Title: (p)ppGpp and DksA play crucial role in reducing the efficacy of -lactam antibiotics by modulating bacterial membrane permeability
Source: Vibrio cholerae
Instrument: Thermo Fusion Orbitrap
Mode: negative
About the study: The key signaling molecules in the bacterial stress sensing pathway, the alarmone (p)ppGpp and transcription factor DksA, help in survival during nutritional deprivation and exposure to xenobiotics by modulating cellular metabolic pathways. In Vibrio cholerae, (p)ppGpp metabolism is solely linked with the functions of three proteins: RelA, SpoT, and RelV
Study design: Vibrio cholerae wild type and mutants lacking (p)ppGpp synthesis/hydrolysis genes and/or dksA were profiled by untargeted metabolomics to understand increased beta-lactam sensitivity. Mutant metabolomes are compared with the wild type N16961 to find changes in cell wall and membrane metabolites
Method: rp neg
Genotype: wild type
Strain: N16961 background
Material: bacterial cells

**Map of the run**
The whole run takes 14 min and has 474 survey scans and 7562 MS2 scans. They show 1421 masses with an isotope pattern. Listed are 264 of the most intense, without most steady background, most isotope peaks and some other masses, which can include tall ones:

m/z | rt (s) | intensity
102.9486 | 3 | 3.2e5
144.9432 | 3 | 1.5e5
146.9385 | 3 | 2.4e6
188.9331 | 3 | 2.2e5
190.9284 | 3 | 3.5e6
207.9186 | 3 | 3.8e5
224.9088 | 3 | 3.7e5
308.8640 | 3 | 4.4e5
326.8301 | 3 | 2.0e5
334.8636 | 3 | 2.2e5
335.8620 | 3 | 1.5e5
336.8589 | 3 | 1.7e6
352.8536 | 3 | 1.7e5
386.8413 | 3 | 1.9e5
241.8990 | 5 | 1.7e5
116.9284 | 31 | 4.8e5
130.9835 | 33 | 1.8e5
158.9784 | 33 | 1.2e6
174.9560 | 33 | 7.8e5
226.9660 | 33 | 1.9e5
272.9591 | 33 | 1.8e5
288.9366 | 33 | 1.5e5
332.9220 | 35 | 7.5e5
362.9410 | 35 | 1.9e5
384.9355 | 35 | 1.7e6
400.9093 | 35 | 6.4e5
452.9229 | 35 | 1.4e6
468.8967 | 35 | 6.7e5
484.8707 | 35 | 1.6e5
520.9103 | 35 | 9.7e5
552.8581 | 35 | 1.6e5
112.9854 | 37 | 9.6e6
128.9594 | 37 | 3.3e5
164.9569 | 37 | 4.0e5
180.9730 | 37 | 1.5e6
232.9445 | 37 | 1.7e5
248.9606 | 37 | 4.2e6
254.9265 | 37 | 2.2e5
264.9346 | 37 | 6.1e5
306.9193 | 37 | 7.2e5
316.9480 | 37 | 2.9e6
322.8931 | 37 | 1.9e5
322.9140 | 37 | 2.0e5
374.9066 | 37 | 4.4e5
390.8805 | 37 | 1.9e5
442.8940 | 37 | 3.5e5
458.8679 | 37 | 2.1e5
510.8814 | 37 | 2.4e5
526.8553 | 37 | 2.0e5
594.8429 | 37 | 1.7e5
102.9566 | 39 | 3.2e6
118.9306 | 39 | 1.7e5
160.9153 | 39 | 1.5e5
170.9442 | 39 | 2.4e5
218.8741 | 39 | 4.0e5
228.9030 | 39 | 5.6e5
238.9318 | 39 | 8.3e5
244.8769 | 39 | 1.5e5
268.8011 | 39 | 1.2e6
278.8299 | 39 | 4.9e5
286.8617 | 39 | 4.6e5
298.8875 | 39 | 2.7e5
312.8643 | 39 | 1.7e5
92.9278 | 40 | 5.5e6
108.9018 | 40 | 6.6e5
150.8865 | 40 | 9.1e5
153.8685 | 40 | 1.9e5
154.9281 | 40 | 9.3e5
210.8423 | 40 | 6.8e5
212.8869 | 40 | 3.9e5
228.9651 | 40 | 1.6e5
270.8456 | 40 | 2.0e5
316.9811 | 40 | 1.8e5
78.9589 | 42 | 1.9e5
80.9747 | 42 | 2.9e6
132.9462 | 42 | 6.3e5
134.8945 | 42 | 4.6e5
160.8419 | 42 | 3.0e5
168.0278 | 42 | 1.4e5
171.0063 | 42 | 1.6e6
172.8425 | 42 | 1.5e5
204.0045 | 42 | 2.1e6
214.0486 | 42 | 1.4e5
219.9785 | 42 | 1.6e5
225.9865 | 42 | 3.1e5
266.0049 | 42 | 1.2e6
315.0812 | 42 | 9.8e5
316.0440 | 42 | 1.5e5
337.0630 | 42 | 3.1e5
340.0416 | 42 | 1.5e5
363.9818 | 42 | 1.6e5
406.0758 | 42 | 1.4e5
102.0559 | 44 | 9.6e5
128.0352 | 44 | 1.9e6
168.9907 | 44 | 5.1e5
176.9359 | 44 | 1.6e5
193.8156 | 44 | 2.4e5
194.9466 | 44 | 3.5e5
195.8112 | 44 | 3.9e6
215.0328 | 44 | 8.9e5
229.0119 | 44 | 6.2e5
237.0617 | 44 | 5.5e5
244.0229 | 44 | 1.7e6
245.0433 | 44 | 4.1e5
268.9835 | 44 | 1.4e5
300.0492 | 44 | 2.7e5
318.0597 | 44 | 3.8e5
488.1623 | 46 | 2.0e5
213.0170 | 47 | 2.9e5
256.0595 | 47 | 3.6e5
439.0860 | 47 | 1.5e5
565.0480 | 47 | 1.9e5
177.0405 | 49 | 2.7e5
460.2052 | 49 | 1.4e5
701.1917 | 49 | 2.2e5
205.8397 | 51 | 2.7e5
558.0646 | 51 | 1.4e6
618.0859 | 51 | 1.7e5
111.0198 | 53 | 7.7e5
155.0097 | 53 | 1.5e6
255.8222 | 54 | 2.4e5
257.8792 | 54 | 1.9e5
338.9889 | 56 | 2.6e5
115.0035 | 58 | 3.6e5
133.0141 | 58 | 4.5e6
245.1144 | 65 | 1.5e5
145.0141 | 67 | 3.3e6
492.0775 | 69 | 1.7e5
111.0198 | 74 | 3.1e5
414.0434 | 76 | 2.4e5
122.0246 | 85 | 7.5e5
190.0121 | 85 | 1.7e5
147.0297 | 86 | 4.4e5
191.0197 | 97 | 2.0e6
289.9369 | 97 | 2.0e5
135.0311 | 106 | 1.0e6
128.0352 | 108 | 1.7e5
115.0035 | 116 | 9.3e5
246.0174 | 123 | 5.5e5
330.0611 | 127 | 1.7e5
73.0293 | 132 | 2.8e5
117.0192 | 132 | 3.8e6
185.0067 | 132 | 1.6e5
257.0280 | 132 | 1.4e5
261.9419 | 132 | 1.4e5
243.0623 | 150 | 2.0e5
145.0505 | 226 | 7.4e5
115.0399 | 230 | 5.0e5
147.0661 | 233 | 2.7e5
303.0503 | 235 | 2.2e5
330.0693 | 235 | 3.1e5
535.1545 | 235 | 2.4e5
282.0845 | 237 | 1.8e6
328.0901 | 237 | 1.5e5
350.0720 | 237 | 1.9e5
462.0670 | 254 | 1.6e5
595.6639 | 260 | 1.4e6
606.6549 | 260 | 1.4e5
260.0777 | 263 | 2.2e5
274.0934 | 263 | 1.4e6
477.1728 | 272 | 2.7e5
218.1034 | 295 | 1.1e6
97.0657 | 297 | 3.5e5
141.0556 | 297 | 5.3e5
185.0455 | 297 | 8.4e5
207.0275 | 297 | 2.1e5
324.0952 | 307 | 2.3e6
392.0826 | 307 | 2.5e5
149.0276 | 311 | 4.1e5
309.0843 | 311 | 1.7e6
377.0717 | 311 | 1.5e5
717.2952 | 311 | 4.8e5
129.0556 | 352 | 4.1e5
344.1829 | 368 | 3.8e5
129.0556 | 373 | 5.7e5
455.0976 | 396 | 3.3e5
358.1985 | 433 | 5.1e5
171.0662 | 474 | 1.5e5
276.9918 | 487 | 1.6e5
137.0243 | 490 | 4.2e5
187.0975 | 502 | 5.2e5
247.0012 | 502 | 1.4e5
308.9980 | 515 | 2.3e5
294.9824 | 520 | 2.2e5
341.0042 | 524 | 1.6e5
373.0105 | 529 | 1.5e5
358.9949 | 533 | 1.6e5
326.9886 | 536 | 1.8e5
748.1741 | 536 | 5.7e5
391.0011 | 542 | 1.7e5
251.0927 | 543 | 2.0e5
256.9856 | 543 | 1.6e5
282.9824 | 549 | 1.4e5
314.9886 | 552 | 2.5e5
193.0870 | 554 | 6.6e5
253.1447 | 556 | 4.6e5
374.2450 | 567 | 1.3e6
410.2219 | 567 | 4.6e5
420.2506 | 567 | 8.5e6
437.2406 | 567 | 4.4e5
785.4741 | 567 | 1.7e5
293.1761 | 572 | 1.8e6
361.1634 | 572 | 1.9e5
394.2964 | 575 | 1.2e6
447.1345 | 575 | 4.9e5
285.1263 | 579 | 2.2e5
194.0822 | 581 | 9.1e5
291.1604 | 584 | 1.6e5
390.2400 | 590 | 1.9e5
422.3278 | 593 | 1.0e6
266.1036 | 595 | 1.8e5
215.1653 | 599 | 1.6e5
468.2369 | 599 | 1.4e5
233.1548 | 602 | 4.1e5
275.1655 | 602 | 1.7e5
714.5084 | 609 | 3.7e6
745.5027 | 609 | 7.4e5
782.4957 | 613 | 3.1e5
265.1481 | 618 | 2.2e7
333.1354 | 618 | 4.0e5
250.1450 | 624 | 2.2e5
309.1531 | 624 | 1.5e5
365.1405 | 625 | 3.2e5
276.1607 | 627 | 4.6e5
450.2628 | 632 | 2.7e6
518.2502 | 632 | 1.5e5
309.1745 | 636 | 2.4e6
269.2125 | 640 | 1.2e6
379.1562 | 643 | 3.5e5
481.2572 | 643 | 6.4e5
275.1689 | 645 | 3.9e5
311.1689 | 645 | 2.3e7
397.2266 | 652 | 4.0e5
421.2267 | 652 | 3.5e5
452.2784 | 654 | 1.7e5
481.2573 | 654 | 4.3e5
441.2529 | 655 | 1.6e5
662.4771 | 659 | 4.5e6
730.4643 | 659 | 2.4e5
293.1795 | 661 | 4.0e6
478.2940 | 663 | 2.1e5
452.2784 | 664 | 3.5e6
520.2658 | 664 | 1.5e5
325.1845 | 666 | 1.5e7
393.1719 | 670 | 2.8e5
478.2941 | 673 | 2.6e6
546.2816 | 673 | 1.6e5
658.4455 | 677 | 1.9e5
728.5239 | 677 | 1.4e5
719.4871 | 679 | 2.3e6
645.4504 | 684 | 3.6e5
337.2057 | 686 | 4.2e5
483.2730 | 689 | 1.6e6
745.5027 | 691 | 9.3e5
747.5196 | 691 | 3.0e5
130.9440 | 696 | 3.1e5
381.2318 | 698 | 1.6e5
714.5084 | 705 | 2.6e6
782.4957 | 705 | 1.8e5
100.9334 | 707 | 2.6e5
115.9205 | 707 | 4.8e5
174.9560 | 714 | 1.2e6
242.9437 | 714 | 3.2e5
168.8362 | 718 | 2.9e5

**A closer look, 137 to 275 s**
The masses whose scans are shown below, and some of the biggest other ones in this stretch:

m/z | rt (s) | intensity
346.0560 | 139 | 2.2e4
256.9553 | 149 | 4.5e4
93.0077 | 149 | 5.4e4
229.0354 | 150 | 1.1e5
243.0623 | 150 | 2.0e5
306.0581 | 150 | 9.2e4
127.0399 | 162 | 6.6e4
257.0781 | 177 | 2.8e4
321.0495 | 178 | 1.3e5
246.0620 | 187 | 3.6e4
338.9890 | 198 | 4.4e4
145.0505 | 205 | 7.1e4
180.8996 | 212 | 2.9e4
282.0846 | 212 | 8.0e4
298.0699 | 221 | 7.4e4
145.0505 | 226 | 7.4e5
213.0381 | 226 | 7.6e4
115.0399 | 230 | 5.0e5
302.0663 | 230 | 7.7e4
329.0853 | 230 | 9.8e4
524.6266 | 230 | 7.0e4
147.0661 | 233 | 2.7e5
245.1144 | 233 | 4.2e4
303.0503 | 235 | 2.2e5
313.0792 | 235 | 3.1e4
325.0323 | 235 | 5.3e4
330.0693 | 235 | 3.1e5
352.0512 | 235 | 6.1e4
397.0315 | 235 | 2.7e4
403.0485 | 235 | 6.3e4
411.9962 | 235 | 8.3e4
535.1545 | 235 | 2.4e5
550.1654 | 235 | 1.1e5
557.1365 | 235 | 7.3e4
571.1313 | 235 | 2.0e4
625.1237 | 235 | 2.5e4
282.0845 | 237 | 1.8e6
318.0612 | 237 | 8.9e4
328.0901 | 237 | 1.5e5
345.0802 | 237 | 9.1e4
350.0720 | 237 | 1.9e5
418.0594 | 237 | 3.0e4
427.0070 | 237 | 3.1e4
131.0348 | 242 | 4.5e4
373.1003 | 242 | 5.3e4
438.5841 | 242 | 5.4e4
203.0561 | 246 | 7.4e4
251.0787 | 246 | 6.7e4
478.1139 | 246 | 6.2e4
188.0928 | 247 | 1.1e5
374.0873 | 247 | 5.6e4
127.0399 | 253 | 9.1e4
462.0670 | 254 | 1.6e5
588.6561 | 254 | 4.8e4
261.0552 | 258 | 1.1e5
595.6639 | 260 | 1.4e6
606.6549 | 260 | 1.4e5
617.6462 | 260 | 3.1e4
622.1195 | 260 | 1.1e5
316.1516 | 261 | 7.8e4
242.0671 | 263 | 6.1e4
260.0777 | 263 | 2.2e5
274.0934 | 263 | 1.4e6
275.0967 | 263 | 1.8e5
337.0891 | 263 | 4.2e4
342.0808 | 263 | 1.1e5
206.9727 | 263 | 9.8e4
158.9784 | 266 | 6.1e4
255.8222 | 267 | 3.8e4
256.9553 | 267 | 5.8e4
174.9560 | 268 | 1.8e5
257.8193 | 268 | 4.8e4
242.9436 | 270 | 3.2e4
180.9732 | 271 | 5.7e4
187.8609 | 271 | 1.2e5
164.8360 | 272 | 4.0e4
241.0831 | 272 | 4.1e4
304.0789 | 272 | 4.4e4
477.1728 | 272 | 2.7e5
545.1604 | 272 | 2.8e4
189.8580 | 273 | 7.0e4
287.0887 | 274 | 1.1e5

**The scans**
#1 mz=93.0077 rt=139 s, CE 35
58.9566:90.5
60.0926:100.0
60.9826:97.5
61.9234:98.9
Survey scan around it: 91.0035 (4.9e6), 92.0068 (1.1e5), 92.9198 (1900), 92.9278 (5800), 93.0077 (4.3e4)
Likely inorganic or metal-containing ion. Estimated probability 0.65.

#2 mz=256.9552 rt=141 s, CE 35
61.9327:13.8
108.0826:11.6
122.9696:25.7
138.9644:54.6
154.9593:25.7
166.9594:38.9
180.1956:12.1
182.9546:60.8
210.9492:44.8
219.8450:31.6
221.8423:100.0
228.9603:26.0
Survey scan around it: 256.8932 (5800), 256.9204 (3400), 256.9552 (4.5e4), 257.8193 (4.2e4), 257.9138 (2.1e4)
Likely inorganic or metal-containing ion. Estimated probability 0.80.

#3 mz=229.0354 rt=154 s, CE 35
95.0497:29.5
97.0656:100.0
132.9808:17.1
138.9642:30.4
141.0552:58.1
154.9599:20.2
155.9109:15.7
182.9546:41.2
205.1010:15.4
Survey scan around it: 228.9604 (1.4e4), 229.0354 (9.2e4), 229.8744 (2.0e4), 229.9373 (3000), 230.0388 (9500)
Ion C9H9O7-, likely [M-H]- of C9H10O7; structure open. Estimated probability 0.91.
Annotated peaks: m/z 141.0552 C7H9O3- (loss of C2O4) | m/z 97.0656 C6H9O- (loss of C3O6) | m/z 95.0497 C6H7O- (loss of C3H2O6)
Chance of each structure for C9H10O7 [M-H]-: O=C(O)C=C1CC(=O)OC1(O)CCC(=O)O, p=0.09 | 3-(3-carboxypropanoyl)-5-oxooxolane-2-carboxylic acid, O=C(O)CCC(=O)C1CC(=O)OC1C(=O)O, p=0.07 | 7-oxabicyclo[2.2.1]heptane-2,3,5-tricarboxylic acid, O=C(O)C1CC2OC1C(C(=O)O)C2C(=O)O, p=0.04 | something else, p=0.80

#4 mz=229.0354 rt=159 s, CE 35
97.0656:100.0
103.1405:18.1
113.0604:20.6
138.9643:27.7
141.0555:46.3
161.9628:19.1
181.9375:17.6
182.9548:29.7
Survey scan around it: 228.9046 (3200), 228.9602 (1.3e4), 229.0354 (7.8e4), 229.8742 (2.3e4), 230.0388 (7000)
Ion C9H9O7-, likely [M-H]- of C9H10O7; structure open. Estimated probability 0.94.
Annotated peaks: m/z 141.0555 C7H9O3- (loss of C2O4) | m/z 113.0604 C6H9O2- (loss of C3O5) | m/z 97.0656 C6H9O- (loss of C3O6)
Chance of each structure for C9H10O7 [M-H]-: O=C(O)C=C1CC(=O)OC1(O)CCC(=O)O, p=0.11 | 3-(3-carboxypropanoyl)-5-oxooxolane-2-carboxylic acid, O=C(O)CCC(=O)C1CC(=O)OC1C(=O)O, p=0.07 | something else, p=0.82

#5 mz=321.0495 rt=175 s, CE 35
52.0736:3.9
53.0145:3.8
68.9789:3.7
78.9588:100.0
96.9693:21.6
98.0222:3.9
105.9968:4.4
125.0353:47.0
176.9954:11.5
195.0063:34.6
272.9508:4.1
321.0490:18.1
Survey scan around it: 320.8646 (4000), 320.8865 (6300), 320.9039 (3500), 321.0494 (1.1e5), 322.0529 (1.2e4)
[M-H]-, C10H15N2O8P, c1c(C)c(=O)[nH]c(=O)n1C1CC(O)C(COP(=O)(O)O)O1, Thymidine 5'-monophosphate [level 2]. Belongs to Nucleosides, nucleotides, and analogues > Pyrimidine nucleotides.
Annotated peaks: m/z 321.0490 C10H14N2O8P- precursor | m/z 195.0063 C5H8O6P- from *C1CC(O)C(COP(=O)(O)O)O1 | m/z 176.9954 C5H6O5P- (loss of C5H8N2O3) | m/z 125.0353 C5H5N2O2- from *n1cc(C)c(=O)[nH]c1=O | m/z 96.9693 H2O4P- dihydrogen phosphate | m/z 78.9588 O3P- metaphosphate

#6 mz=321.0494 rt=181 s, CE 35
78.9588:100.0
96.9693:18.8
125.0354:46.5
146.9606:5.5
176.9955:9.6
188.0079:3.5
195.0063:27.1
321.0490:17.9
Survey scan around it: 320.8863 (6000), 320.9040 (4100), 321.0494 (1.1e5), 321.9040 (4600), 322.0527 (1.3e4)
[M-H]- of Thymidine 5'-monophosphate (C10H15N2O8P); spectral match. Cc1cn(C2CC(O)C(COP(=O)(O)O)O2)c(=O)[nH]c1=O A positional isomer or stereoisomer could give the same spectrum. (Nucleosides, nucleotides, and analogues > Pyrimidine nucleotides).
Annotated peaks: m/z 321.0490 C10H14N2O8P- precursor | m/z 195.0063 C5H8O6P- from *C1CC(O)C(COP(=O)(O)O)O1 | m/z 176.9955 C5H6O5P- (loss of C5H8N2O3) | m/z 125.0354 C5H5N2O2- from *n1cc(C)c(=O)[nH]c1=O | m/z 96.9693 H2O4P- dihydrogen phosphate | m/z 78.9588 O3P- metaphosphate

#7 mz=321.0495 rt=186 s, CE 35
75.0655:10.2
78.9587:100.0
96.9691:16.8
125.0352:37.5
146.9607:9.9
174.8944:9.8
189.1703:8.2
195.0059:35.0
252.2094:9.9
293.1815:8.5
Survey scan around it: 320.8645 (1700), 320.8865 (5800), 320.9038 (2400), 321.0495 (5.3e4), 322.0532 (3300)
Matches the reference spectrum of Thymidine 5'-monophosphate. Formula C10H15N2O8P, ion [M-H]-, structure Cc1cn(C2CC(O)C(COP(=O)(O)O)O2)c(=O)[nH]c1=O. Regioisomers cannot be ruled out by MS2. Belongs to Nucleosides, nucleotides, and analogues / Pyrimidine nucleotides.
Annotated peaks: m/z 195.0059 C5H8O6P- from *C1CC(O)C(COP(=O)(O)O)O1 | m/z 146.9607 C2N2O4P- (loss of C8H14O4) | m/z 125.0352 C5H5N2O2- from *n1cc(C)c(=O)[nH]c1=O | m/z 96.9691 H2O4P- dihydrogen phosphate | m/z 78.9587 O3P- metaphosphate

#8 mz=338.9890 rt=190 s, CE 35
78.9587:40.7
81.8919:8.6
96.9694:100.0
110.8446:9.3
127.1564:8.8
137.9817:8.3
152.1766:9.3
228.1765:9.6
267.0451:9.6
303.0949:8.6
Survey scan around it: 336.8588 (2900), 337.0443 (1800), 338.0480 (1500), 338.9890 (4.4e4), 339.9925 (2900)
Ion C6H13O12P2-, likely [M-H]- of C6H14O12P2; structure open. Estimated probability 0.96.
Annotated peaks: m/z 96.9694 H2O4P- | m/z 78.9587 O3P-

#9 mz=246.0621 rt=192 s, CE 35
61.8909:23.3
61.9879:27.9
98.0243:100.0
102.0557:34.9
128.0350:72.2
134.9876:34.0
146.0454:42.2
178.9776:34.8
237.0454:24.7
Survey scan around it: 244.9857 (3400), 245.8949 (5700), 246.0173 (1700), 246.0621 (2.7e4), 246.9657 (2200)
Composition C9H12NO7-; not identified further. Estimated probability 1.00. Class: Carboxylic acids and derivatives.
Annotated peaks: m/z 146.0454 C5H8NO4- (loss of C4H4O3) | m/z 128.0350 C5H6NO3- (loss of C4H6O4) | m/z 102.0557 C4H8NO2- (loss of C5H4O5) | m/z 98.0243 C4H4NO2- (loss of C5H8O5)

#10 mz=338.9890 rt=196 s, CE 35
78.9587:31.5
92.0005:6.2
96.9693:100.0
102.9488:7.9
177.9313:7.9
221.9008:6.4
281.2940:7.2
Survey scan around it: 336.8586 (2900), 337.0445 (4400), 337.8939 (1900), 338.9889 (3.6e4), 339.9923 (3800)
Ion C6H13O12P2-, likely [M-H]- of C6H14O12P2; structure open. Estimated probability 0.95. Class: Organooxygen compounds.
Annotated peaks: m/z 96.9693 H2O4P- | m/z 78.9587 O3P-

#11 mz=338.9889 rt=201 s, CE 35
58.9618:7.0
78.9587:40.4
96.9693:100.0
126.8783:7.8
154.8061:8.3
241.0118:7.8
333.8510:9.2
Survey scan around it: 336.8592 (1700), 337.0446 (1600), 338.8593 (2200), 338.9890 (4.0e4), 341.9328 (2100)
Ion C6H13O12P2-, likely [M-H]- of C6H14O12P2; structure open. Estimated probability 0.97. Class: Organooxygen compounds.
Annotated peaks: m/z 241.0118 C6H10O8P- (loss of H3PO4) | m/z 96.9693 H2O4P- | m/z 78.9587 O3P-

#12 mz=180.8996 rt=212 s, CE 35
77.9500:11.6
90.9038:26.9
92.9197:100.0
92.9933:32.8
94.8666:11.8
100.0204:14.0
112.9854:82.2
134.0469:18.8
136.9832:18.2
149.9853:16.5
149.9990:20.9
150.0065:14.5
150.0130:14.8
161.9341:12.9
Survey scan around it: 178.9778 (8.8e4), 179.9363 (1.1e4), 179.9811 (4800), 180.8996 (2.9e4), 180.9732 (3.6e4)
Likely inorganic or metal-containing ion. Estimated probability 0.80. The spectrum may be mixed.

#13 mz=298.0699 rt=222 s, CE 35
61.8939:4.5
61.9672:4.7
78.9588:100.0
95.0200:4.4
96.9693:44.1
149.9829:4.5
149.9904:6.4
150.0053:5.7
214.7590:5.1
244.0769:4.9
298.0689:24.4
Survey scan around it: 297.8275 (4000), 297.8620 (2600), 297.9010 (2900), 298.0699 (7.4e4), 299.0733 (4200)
Ion C9H17NO8P-, likely [M-H]- of C9H18NO8P; structure open. Estimated probability 0.97.
Annotated peaks: m/z 298.0689 C9H17NO8P- precursor | m/z 96.9693 H2O4P- | m/z 78.9588 O3P-
Chance of each structure for C9H18NO8P [M-H]-: O=C(O)C1CCCN1CC(O)C(O)COP(=O)(O)O, p=0.27 | Phosphopantothenic acid, CC(C)(COP(=O)(O)O)C(O)C(=O)NCCC(=O)O, p=0.20 | something else, p=0.53

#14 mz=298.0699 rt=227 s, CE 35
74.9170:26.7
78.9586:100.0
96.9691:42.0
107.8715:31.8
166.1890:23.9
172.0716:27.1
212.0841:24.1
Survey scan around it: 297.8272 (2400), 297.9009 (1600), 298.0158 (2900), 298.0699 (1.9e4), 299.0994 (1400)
Ion C9H17NO8P-, likely [M-H]- of C9H18NO8P; structure open. Estimated probability 0.95.
Annotated peaks: m/z 96.9691 H2O4P- | m/z 78.9586 O3P-
Chance of each structure for C9H18NO8P [M-H]-: Phosphopantothenic acid, CC(C)(COP(=O)(O)O)C(O)C(=O)NCCC(=O)O, p=0.42 | something else, p=0.58

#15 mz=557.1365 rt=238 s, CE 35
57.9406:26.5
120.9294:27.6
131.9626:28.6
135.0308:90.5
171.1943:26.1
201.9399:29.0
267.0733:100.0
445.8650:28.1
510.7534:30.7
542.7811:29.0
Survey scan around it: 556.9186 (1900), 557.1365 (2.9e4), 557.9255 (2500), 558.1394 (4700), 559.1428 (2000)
Composition C20H22N8NaO10-; not identified further. Another ion of the same compound would help confirm this. Some main peaks are unassigned, so the spectrum may be mixed.

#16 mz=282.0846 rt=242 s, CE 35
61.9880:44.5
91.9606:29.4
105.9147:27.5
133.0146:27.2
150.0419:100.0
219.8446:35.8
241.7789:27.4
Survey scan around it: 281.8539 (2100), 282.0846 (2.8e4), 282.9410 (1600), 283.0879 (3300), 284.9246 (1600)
Composition C10H12N5O5-; not identified further. Estimated probability 0.99.
Annotated peaks: m/z 150.0419 C5H4N5O- (loss of C5H8O4)

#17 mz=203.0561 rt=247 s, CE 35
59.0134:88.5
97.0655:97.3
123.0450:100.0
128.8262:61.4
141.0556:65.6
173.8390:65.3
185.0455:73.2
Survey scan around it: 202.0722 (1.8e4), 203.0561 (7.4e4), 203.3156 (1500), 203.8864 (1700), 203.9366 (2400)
Ion C8H11O6-, likely [M-H]- of C8H12O6; structure open. Estimated probability 0.94.
Annotated peaks: m/z 185.0455 C8H9O5- (loss of H2O) | m/z 141.0556 C7H9O3- (loss of CH2O3) | m/z 123.0450 C7H7O2- (loss of CH4O4) | m/z 97.0655 C6H9O- (loss of C2H2O5) | m/z 59.0134 C2H3O2- (loss of C6H8O4)
Chance of each structure for C8H12O6 [M-H]-: pentane-1,3,5-tricarboxylic acid, O=C(O)CCC(CCC(=O)O)C(=O)O, p=0.11 | 3-(carboxymethyl)-3-methylpentanedioic acid, CC(CC(=O)O)(CC(=O)O)CC(=O)O, p=0.05 | 3-methylbutane-1,2,3-tricarboxylic acid, CC(C)(C(=O)O)C(CC(=O)O)C(=O)O, p=0.03 | something else, p=0.81

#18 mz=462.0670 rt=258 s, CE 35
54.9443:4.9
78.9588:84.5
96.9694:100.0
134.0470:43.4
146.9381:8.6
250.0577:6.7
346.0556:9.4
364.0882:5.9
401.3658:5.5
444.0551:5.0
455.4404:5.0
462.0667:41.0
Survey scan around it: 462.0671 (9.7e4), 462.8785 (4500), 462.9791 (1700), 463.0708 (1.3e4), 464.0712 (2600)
C14H18N5O11P, seen as [M-H]-; assigned to N(6)-(1,2-dicarboxyethyl)-AMP, O=C(O)CC(Nc1ncnc2c1ncn2C1OC(COP(=O)(O)O)C(O)C1O)C(=O)O. Estimated probability 0.92. Class: Purine nucleotides.
Annotated peaks: m/z 462.0667 C14H17N5O11P- precursor | m/z 444.0551 C14H15N5O10P- (loss of H2O) | m/z 346.0556 C10H13N5O7P- from *Nc1ncnc2c1ncn2C1OC(COP(=O)(O)O)C(O)C1O | m/z 250.0577 C9H8N5O4- from *n1cnc2c(NC(CC(=O)O)C(=O)O)ncnc21 | m/z 134.0470 C5H4N5- deprotonated adenine | m/z 96.9694 H2O4P- dihydrogen phosphate | m/z 78.9588 O3P- metaphosphate
Chance of each structure for C14H18N5O11P [M-H]-: N(6)-(1,2-dicarboxyethyl)-AMP, O=C(O)CC(Nc1ncnc2c1ncn2C1OC(COP(=O)(O)O)C(O)C1O)C(=O)O, p=0.92 | something else, p=0.08

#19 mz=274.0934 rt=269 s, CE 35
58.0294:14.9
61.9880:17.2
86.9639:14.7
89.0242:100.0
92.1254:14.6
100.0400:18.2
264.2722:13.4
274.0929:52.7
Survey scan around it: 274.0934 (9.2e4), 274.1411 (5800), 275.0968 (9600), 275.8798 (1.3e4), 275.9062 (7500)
Composition C11H16NO7-; not identified further. Estimated probability 1.00.
Annotated peaks: m/z 274.0929 C11H16NO7- precursor | m/z 100.0400 C4H6NO2- (loss of C7H10O5) | m/z 89.0242 C3H5O3- (loss of C8H11NO4) | m/z 58.0294 C2H4NO-

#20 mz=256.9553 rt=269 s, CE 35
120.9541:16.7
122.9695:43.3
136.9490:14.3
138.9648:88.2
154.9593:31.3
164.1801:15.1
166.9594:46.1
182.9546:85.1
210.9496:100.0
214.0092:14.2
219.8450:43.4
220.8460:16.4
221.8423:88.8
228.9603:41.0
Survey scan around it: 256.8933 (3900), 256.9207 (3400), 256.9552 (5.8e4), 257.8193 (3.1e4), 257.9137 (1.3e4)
Likely inorganic or metal-containing ion. Estimated probability 0.80.

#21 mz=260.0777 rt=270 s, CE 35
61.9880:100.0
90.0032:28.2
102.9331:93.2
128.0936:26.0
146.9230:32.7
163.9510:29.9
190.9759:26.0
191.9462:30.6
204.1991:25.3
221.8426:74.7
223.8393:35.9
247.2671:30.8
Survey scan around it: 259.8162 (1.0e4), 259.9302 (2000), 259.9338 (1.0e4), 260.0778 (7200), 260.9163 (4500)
Composition C10H14NO7-; not identified further. A better scan would help confirm this. Some main peaks are unassigned, so the spectrum may be mixed. The spectrum may be mixed.

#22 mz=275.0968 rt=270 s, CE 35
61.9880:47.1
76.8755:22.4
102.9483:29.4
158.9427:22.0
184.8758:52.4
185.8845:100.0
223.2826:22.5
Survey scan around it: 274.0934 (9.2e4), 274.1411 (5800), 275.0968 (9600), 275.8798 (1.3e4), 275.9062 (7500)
Ion formula probably C11H16NO7-. The selected precursor is its M+1 isotope peak.

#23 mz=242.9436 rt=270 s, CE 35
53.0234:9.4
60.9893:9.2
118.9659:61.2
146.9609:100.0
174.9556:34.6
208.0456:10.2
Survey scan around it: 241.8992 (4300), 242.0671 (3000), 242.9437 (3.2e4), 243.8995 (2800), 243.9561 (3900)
Likely inorganic or metal-containing ion. Estimated probability 0.80.

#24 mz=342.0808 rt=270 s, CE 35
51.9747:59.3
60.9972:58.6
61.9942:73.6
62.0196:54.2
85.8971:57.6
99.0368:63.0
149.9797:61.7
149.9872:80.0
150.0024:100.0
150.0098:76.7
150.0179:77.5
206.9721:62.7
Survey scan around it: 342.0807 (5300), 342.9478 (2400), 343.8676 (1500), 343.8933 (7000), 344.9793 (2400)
Appears at about the same time as scan 19, and the two masses fit one molecule, C11H17NO7, as [M-H]- there and [M-H+HCOONa]- here. So this ion is probably C12H17NNaO9-.

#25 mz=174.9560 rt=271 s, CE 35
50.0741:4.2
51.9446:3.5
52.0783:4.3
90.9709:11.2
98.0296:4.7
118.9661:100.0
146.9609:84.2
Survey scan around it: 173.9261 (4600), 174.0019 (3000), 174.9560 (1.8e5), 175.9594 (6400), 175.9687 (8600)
Reads as calcium adduct ion (CaC3H3O6-). Estimated probability 0.89.

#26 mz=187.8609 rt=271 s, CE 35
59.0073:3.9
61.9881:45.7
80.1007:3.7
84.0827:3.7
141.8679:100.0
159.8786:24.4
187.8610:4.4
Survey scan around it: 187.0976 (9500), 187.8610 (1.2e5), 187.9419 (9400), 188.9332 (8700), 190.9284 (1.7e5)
Likely inorganic or metal-containing ion. A better scan would help confirm this. Estimated probability 0.78.

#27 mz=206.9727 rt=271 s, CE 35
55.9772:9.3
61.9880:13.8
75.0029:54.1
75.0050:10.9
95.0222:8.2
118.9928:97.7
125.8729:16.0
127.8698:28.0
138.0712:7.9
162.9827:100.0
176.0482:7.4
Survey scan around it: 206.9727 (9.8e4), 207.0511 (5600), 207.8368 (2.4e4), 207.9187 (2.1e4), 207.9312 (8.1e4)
Likely inorganic or metal-containing ion. Estimated probability 0.80.

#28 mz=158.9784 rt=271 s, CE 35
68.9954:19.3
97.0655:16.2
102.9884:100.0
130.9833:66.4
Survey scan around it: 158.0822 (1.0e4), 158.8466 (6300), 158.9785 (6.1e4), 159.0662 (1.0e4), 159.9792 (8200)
Reads as magnesium adduct ion (MgC3H3O6-). A better scan would help confirm this. Estimated probability 0.84.

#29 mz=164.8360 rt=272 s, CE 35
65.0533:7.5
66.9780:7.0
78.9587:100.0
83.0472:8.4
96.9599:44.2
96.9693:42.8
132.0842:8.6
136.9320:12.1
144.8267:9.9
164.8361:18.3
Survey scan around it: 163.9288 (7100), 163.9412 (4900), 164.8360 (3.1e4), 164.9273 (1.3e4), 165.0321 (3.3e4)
Likely inorganic or metal-containing ion. Estimated probability 0.80. The spectrum may be mixed.

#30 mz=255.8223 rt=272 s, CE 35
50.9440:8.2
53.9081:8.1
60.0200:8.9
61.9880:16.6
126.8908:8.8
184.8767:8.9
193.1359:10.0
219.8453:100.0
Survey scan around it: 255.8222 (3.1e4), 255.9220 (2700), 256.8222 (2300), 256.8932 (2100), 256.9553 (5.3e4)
Likely inorganic or metal-containing ion. A better scan would help confirm this. Estimated probability 0.78.

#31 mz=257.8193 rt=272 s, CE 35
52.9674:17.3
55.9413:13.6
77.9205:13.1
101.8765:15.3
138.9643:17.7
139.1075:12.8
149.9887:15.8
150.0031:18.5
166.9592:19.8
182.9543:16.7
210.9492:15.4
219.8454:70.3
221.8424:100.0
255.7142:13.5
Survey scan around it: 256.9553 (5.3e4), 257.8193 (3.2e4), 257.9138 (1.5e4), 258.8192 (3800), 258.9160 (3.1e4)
Likely inorganic or metal-containing ion. Estimated probability 0.65.

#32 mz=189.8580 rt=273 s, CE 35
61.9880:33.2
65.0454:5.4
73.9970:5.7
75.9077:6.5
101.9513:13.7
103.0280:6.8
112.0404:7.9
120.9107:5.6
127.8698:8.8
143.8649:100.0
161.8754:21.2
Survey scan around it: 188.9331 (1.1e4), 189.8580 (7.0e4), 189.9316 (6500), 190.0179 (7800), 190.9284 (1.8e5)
Likely inorganic or metal-containing ion. A better scan would help confirm this. Estimated probability 0.78.

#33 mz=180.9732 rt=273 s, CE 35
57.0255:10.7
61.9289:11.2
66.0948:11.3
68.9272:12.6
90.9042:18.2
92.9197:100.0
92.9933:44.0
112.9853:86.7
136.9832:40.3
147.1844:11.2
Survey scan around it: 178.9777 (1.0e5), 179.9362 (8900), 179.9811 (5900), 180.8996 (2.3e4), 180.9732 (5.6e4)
Ion formula probably C3HF3NaO4-. Another ion of the same compound would help confirm this. Some main peaks are unassigned, so the spectrum may be mixed.

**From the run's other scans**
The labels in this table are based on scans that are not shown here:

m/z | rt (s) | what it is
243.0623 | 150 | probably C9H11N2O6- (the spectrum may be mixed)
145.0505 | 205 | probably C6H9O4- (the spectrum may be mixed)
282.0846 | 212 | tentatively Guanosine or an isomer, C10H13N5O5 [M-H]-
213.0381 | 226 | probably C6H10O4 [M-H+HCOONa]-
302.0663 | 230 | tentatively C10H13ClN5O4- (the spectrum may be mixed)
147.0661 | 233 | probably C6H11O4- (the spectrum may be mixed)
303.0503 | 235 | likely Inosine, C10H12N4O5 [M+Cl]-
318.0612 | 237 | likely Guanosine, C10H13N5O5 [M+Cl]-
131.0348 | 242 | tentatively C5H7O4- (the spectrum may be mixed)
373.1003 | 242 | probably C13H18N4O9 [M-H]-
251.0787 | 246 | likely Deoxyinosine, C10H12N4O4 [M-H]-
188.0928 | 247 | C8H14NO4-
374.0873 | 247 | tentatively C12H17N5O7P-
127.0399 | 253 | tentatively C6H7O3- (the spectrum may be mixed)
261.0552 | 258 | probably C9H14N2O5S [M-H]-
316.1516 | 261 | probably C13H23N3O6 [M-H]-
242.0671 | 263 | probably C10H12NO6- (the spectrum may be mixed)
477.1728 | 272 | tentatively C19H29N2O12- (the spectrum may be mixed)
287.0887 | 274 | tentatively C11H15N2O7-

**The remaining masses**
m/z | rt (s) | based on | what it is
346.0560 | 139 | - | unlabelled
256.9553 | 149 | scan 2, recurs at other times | probably an inorganic or metal-containing ion (perhaps background, or a peak's tail)
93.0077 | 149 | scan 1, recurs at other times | probably an inorganic or metal-containing ion (perhaps background, or a peak's tail)
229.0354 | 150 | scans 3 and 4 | probably C9H10O7 [M-H]-
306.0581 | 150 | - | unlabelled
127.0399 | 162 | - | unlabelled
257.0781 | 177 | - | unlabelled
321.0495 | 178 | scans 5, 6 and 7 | putatively Thymidine 5'-monophosphate, C10H15N2O8P [M-H]-
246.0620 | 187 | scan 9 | C9H12NO7-
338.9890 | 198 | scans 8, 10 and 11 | probably C6H14O12P2 [M-H]-
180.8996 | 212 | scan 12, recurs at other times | probably an inorganic or metal-containing ion (perhaps background, or a peak's tail)
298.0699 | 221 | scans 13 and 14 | probably C9H18NO8P [M-H]-
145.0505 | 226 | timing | probably [M-H]- of the molecule that gives 213.0381 (C6H10O4)
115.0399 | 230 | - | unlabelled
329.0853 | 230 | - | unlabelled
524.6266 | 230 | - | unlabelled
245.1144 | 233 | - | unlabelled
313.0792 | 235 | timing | probably [M+HCOO]- of the molecule that gives 303.0503 (likely Inosine)
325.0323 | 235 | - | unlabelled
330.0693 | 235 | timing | probably [M+NO3]- of the molecule that gives 303.0503 (likely Inosine)
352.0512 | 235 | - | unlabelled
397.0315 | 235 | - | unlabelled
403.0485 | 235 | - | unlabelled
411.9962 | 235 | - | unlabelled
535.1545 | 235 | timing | probably [2M-H]- of the molecule that gives 303.0503 (likely Inosine)
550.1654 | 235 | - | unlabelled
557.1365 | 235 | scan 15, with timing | probably [2M+Na-2H]- of the molecule that gives 303.0503 (likely Inosine)
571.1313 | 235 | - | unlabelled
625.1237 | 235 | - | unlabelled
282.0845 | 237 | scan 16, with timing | probably [M-H]- of the molecule that gives 318.0612 (likely Guanosine)
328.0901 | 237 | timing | probably [M+HCOO]- of the molecule that gives 318.0612 (likely Guanosine)
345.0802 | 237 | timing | probably [M+NO3]- of the molecule that gives 318.0612 (likely Guanosine)
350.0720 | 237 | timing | probably [M-H+HCOONa]- of the molecule that gives 318.0612 (likely Guanosine)
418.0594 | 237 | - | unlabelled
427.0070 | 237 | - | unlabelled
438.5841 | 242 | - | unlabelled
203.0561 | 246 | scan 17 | probably C8H12O6 [M-H]-
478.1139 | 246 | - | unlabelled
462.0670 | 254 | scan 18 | N(6)-(1,2-dicarboxyethyl)-AMP, C14H18N5O11P [M-H]-
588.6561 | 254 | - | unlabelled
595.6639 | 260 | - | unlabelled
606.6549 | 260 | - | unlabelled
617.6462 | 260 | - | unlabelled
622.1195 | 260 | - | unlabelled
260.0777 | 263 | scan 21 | probably C10H14NO7- (the spectrum may be mixed)
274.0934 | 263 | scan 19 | C11H16NO7-, which with 337.0891 and 342.0808 fits [M-H]- of C11H17NO7
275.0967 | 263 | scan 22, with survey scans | probably an isotope peak of 274.0934
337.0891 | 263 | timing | probably [M+NO3]- of the molecule that gives 274.0934 (C11H17NO7)
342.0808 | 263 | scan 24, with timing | probably [M-H+HCOONa]- of the molecule that gives 274.0934 (C11H17NO7)
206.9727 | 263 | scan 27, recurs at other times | probably an inorganic or metal-containing ion (perhaps background, or a peak's tail)
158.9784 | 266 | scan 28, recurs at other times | probably a magnesium adduct ion (perhaps background, or a peak's tail)
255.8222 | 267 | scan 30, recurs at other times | probably an inorganic or metal-containing ion (perhaps background, or a peak's tail)
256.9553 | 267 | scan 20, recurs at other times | probably an inorganic or metal-containing ion (perhaps background, or a peak's tail)
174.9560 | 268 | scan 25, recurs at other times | probably a calcium adduct ion (perhaps background, or a peak's tail)
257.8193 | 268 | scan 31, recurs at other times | probably an inorganic or metal-containing ion (perhaps background, or a peak's tail)
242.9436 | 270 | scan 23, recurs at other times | probably an inorganic or metal-containing ion (perhaps background, or a peak's tail)
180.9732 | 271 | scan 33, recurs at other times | tentatively C3HF3NaO4- (the spectrum may be mixed) (perhaps background, or a peak's tail)
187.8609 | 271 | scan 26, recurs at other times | probably an inorganic or metal-containing ion (perhaps background, or a peak's tail)
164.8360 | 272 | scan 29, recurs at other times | probably an inorganic or metal-containing ion (perhaps background, or a peak's tail)
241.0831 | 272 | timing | probably [M-H]- of the molecule that gives 287.0887 (tentatively C10H14N2O5)
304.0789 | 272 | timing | probably [M+NO3]- of the molecule that gives 287.0887 (tentatively C10H14N2O5)
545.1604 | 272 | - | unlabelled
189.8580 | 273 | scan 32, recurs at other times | probably an inorganic or metal-containing ion (perhaps background, or a peak's tail)

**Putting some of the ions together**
- At 226 s, 2 masses probably come from one molecule, C6H10O4: 213.0381 [M-H+HCOONa]- and 145.0505 [M-H]-.
- At 235 s, 5 masses probably come from one molecule, likely Inosine (C10H12N4O5): 303.0503 [M+Cl]-, 313.0792 [M+HCOO]-, 330.0693 [M+NO3]-, 535.1545 [2M-H]- and 557.1365 [2M+Na-2H]-.
- At 237 s, 5 masses probably come from one molecule, likely Guanosine (C10H13N5O5): 318.0612 [M+Cl]-, 282.0845 [M-H]-, 328.0901 [M+HCOO]-, 345.0802 [M+NO3]- and 350.0720 [M-H+HCOONa]-.
- At 263 s, 3 masses probably come from one molecule, C11H17NO7: 274.0934 [M-H]-, 337.0891 [M+NO3]- and 342.0808 [M-H+HCOONa]-.
- At 274 s, 3 masses probably come from one molecule, C10H14N2O5: 287.0887 [M+HCOO]-, 241.0831 [M-H]- and 304.0789 [M+NO3]-.